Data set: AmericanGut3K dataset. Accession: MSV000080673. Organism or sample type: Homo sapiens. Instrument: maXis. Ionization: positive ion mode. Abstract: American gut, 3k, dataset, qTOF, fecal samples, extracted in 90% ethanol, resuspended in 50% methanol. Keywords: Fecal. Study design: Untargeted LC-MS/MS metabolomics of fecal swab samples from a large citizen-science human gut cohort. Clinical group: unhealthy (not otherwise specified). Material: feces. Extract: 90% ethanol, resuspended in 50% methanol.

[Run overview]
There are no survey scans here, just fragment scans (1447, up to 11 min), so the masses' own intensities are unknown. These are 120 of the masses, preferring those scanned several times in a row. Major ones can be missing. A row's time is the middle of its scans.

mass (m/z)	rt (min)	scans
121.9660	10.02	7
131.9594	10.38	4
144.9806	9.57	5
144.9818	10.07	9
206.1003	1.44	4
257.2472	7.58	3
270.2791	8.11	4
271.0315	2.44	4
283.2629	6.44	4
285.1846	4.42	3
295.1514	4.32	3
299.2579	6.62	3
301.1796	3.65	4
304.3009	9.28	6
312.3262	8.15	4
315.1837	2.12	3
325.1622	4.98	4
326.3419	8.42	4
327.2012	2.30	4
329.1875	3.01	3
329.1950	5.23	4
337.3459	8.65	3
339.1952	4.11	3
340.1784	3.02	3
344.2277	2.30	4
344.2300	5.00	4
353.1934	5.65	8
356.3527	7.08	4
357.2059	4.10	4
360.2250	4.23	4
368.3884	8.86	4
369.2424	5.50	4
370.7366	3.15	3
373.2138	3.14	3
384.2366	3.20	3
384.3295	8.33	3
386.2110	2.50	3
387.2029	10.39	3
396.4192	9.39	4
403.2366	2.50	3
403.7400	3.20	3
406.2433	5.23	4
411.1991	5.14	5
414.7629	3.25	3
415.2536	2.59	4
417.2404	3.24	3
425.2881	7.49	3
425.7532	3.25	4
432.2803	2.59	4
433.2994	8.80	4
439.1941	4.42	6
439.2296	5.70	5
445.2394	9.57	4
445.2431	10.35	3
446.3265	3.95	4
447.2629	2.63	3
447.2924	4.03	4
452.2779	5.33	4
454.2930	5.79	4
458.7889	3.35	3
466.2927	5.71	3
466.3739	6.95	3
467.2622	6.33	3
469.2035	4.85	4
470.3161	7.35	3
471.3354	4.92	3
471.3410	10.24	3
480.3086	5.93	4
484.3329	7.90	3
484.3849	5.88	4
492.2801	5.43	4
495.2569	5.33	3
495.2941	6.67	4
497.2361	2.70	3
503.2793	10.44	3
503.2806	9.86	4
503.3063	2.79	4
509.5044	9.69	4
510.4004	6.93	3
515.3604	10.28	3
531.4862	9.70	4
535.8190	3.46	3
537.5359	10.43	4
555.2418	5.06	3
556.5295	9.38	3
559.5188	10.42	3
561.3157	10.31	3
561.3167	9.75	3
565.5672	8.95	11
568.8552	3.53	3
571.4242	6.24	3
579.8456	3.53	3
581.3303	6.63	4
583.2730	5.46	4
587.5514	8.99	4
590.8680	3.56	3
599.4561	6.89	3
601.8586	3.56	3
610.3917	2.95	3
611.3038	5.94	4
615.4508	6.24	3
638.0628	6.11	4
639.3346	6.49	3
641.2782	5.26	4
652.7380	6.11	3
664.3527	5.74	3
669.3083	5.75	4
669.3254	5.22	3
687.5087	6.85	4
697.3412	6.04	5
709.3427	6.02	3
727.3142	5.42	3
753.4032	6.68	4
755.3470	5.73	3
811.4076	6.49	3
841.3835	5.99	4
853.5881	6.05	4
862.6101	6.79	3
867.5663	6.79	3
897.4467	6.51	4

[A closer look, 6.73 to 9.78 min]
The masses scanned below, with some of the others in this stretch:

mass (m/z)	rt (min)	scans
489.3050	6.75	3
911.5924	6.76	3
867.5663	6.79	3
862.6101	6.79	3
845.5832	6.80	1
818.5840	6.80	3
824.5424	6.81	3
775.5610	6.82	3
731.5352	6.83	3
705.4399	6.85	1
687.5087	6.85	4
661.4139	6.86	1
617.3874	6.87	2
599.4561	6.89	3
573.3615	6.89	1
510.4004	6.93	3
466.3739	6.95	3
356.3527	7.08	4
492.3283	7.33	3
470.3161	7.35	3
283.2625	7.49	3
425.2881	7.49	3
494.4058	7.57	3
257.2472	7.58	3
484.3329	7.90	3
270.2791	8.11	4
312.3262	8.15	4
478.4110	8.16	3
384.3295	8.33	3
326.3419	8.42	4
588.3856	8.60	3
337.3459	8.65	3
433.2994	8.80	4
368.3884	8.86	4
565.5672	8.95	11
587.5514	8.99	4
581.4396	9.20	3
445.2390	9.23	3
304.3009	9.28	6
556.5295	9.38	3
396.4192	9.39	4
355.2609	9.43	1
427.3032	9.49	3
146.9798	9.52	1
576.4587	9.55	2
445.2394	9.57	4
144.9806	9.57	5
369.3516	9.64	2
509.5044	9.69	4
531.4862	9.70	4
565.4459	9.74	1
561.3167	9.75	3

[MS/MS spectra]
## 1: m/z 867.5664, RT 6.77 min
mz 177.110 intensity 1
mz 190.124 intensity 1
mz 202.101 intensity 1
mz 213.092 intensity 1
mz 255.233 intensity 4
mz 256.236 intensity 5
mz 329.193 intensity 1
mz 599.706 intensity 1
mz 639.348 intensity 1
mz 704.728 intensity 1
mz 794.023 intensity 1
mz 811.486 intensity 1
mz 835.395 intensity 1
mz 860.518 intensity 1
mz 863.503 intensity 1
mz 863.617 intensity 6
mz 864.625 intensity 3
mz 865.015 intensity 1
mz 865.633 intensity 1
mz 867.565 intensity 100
Tentative composition C42H84NaO16+. Another ion of the same compound would help confirm this.

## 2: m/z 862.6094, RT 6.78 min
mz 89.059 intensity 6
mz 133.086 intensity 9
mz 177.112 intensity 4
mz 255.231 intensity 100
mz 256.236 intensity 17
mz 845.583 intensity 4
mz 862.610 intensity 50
Peaks explained: 255.231 C16H31O2+, 133.086 C6H13O3+. [M+NH4]+ of C42H84O16; probably CCCCCCCCCCCCCC(=O)OCCOCCOCCOCCOCCOCCOCCOCCOCCOCCOCCOCCOCCOCCO or a near isomer. Confidence 0.77.

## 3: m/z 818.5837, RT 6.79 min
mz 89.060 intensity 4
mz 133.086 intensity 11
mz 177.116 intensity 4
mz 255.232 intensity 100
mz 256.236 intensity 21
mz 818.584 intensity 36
Fragments: 255.232 C16H31O2+, 133.086 C6H13O3+, 89.060 C4H9O2+. [M+NH4]+ of C40H80O15; probably CCCCCCCCCCCCCC(=O)OCCOCCOCCOCCOCCOCCOCCOCCOCCOCCOCCOCCOCCO or a near isomer. Confidence 0.78. Class: Fatty Acyls.

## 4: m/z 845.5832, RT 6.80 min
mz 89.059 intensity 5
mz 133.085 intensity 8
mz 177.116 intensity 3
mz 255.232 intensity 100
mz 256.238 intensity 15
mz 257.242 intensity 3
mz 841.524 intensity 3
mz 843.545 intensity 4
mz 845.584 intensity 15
Comes out with scan 2, and together they fit one molecule, C42H84O16, as [M+NH4]+ there and [M+H]+ here. So this ion is probably C42H85O16+.

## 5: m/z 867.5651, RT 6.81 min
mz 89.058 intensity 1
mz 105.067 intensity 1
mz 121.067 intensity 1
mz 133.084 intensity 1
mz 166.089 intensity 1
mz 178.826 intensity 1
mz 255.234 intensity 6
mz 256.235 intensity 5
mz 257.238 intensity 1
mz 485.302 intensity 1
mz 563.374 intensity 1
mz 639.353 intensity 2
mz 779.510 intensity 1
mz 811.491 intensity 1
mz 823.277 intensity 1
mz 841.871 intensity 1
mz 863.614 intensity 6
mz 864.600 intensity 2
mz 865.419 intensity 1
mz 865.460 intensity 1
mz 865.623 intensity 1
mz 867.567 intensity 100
Appears at about the same time as scan 2, and together they fit one molecule, C42H84O16, as [M+NH4]+ there and [M+Na]+ here. So this ion is probably C42H84NaO16+.

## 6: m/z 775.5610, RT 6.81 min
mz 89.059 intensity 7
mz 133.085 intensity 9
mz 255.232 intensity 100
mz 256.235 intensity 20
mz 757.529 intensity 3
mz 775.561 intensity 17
Tentative composition C39H81O14+. What was isolated is the M+2 isotope of that ion. Confidence 0.64.

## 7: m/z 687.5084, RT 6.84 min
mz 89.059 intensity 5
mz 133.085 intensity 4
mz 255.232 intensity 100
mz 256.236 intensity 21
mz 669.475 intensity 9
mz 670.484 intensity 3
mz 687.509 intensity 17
Tentative composition C35H73O12+. What was isolated is the M+2 isotope of that ion. Confidence 0.66.

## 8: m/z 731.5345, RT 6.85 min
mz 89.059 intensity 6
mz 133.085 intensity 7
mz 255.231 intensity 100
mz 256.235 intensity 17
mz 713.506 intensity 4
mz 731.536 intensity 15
Tentative composition C37H77O13+. What was isolated is the M+2 isotope of that ion. Confidence 0.75.

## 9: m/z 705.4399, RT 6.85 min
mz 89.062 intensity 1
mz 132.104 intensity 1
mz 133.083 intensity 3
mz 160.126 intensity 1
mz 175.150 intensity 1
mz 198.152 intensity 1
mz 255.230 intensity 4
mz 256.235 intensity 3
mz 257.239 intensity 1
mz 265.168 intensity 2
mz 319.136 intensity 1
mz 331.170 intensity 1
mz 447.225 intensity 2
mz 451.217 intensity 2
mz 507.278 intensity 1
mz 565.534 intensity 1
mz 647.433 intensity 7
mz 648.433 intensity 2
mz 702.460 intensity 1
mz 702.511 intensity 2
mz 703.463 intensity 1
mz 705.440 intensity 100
Tentative composition C36H65O13+. This scan alone may not settle the call.

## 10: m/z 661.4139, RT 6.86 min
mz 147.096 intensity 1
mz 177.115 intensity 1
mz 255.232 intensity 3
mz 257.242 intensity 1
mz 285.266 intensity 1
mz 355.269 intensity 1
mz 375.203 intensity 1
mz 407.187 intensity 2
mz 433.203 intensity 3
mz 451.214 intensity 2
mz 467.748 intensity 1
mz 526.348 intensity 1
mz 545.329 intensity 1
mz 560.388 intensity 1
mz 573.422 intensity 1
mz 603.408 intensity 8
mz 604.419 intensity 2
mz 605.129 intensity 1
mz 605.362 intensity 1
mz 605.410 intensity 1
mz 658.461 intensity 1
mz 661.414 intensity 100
C32H62NaO12+; most likely C32H62O12 as [M+Na]+. No structure assigned. This scan alone may not settle the call. Confidence 0.91.
Chance of each structure for C32H62O12 [M+Na]+:
CCCCCCCCCCCCCC(=O)OCCOCCOCCOCCOCCOCCOCCOCCOCC(=O)O (in silico) 21%
other 79%

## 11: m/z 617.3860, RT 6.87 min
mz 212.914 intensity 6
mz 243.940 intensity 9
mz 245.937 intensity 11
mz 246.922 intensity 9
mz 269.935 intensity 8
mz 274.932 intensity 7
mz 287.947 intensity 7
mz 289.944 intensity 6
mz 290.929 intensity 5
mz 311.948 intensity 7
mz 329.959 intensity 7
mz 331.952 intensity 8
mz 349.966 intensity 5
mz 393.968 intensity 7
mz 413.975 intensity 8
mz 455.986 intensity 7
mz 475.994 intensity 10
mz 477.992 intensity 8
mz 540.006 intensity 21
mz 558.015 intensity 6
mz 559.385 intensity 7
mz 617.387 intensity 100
Tentative composition C30H58NaO11+. This scan alone may not settle the call.

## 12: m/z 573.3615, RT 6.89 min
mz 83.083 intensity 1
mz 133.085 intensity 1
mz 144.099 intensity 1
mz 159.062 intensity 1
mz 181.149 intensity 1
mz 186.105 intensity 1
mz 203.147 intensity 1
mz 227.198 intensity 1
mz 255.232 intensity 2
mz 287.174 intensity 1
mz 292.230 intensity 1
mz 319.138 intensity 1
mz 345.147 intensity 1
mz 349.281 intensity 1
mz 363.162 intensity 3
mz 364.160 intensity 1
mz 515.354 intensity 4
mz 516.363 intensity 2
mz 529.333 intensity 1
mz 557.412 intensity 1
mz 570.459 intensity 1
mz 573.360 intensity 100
C28H54NaO10+; most likely C28H54O10 as [M+Na]+. No structure assigned. This scan alone may not settle the call. Confidence 0.88.
Chance of each structure for C28H54O10 [M+Na]+:
CCCCCCCCCCCCCC(=O)OCCOCCOCCOCCOCCOCCOCC(=O)O (in silico) 18%
other 82%

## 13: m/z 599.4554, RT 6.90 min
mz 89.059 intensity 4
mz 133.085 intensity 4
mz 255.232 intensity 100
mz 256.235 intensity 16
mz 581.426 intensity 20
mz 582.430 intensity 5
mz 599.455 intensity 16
Tentative composition C31H65O10+. What was isolated is the M+2 isotope of that ion. Confidence 0.65.

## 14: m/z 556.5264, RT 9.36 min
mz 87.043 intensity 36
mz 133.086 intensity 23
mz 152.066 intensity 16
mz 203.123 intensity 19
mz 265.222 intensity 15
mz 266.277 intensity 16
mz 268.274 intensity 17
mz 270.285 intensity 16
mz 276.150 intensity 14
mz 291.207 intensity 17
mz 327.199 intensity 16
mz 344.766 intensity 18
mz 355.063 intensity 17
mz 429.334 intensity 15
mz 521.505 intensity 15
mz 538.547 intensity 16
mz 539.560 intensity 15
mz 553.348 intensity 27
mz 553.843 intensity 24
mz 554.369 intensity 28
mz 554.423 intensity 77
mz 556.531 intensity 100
Tentative composition C34H70NO4+. This scan alone may not settle the call. Some main peaks are unassigned, so the spectrum may be mixed.

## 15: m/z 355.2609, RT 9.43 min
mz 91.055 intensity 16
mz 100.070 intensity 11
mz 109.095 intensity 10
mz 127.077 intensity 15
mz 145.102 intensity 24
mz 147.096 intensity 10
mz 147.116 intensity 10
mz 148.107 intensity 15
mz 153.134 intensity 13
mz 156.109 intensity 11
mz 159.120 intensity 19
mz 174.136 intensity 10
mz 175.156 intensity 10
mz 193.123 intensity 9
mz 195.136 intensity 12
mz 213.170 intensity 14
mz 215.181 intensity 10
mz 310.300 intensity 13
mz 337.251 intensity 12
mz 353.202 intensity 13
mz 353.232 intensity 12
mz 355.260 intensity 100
The ion is C24H35O2+. This scan alone may not settle the call.

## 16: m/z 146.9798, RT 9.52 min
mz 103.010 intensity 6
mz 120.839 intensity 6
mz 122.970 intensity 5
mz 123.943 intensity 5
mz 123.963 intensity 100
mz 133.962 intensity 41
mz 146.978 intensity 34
Reads as inorganic or metal-containing ion. Confidence 0.80.

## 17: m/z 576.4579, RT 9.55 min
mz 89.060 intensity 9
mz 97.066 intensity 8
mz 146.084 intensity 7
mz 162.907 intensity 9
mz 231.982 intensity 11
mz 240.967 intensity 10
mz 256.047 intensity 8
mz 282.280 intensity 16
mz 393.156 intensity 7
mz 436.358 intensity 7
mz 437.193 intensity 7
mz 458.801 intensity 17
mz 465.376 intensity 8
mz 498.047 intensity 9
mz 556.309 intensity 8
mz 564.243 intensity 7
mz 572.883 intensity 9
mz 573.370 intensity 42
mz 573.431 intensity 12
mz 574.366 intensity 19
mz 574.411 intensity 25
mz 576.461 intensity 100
Tentative composition C33H63NNaO5+. Another ion of the same compound would help confirm this.

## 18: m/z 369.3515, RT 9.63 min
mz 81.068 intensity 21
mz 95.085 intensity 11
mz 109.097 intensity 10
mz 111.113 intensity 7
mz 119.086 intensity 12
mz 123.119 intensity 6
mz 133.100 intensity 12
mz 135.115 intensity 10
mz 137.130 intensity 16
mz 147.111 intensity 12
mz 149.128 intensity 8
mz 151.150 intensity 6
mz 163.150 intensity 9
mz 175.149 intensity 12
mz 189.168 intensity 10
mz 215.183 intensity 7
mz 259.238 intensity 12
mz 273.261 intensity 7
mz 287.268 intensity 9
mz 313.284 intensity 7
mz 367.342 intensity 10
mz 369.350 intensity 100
Assigned product ions: 119.086 C9H11+, 95.085 C7H11+. The ion is C27H45+.

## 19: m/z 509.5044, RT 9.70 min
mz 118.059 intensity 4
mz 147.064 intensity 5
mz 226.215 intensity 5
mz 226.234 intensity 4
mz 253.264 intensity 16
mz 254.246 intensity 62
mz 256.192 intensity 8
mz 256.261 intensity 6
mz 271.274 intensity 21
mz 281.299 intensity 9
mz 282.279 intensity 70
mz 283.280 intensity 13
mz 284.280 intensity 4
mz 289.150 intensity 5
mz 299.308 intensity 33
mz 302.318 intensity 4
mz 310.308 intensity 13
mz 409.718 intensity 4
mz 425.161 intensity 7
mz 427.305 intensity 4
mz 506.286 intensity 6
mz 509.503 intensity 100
Tentative composition C32H65N2O2+. This scan alone may not settle the call. Confidence 0.78.
Chance of each structure for C32H64N2O2 [M+H]+:
N-[2-(tetradecanoylamino)ethyl]hexadecanamide, CCCCCCCCCCCCCCCC(=O)NCCNC(=O)CCCCCCCCCCCCC 11%
N-[4-(tetradecanoylamino)butyl]tetradecanamide, CCCCCCCCCCCCCC(=O)NCCCCNC(=O)CCCCCCCCCCCCC 3%
other 86%

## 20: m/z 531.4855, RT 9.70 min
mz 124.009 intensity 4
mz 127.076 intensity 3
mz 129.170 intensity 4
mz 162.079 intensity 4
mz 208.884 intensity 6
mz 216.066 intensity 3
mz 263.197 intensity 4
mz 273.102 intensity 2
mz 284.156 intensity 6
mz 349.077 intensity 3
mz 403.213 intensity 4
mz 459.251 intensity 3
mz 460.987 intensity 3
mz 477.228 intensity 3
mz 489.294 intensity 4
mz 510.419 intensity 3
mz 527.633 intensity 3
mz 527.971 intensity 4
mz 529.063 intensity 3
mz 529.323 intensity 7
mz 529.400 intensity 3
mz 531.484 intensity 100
Tentative composition C32H64N2NaO2+. Another ion of the same compound would help confirm this.

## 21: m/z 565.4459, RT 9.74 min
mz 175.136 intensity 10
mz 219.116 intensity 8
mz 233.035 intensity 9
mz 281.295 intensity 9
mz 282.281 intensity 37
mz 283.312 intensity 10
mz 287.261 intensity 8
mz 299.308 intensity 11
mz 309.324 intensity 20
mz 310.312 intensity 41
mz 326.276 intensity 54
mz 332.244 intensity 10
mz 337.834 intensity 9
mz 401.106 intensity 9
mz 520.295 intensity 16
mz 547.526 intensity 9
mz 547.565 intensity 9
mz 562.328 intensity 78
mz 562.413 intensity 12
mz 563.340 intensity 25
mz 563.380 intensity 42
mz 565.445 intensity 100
Tentative composition C32H62NaO6+. Another ion of the same compound would help confirm this. Some main peaks are unassigned, so the spectrum may be mixed.

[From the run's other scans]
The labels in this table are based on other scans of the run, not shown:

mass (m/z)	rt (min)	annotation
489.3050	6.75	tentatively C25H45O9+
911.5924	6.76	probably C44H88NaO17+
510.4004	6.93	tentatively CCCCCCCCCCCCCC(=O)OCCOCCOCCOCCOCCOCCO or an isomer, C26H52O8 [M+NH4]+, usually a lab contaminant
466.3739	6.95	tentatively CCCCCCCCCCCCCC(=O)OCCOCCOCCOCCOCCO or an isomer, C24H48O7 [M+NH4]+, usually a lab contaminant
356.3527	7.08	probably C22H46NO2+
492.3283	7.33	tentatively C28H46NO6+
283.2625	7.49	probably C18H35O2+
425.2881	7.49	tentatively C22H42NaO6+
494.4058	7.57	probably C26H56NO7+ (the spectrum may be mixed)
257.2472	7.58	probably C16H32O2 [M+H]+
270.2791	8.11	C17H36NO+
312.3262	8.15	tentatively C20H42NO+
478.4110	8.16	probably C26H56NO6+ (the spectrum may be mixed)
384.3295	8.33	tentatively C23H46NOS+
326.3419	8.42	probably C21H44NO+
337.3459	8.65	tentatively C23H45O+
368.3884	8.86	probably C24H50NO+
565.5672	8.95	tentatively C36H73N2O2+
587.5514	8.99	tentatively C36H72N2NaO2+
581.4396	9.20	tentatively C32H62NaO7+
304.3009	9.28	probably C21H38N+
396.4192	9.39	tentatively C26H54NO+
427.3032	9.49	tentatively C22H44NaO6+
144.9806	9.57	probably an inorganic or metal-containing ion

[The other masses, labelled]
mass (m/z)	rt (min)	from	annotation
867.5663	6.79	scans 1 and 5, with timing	probably [M+Na]+ of the molecule that gives 862.6101 (C42H84O16), usually a lab contaminant
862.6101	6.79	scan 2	likely CCCCCCCCCCCCCC(=O)OCCOCCOCCOCCOCCOCCOCCOCCOCCOCCOCCOCCOCCOCCO or an isomer, C42H84O16 [M+NH4]+, usually a lab contaminant
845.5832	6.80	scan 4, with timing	probably [M+H]+ of the molecule that gives 862.6101 (C42H84O16), usually a lab contaminant
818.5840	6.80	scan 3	likely CCCCCCCCCCCCCC(=O)OCCOCCOCCOCCOCCOCCOCCOCCOCCOCCOCCOCCOCCO or an isomer, C40H80O15 [M+NH4]+, usually a lab contaminant
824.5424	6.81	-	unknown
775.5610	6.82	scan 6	perhaps an isotope peak of C39H81O14+
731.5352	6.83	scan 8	perhaps an isotope peak of C37H77O13+
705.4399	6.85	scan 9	tentatively C36H65O13+
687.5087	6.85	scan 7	perhaps an isotope peak of C35H73O12+
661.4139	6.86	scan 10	probably C32H62O12 [M+Na]+
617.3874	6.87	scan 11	tentatively C30H58NaO11+
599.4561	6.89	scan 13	perhaps an isotope peak of C31H65O10+
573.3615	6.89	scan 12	probably C28H54O10 [M+Na]+
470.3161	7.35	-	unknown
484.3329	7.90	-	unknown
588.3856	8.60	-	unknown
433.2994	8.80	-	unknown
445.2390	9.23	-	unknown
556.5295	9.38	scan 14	tentatively C34H70NO4+ (the spectrum may be mixed)
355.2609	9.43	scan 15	probably C24H35O2+
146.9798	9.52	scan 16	probably an inorganic or metal-containing ion
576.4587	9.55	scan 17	tentatively C33H63NNaO5+
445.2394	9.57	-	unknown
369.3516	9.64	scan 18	probably C27H45+
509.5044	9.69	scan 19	tentatively C32H65N2O2+
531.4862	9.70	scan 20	tentatively C32H64N2NaO2+
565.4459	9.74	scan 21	tentatively C32H62NaO6+ (the spectrum may be mixed)
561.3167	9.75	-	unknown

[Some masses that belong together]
- At 6.79 min, 3 masses probably come from one molecule, likely CCCCCCCCCCCCCC(=O)OCCOCCOCCOCCOCCOCCOCCOCCOCCOCCOCCOCCOCCOCCO or an isomer (C42H84O16), usually a lab contaminant: 862.6101 [M+NH4]+, 845.5832 [M+H]+ and 867.5663 [M+Na]+.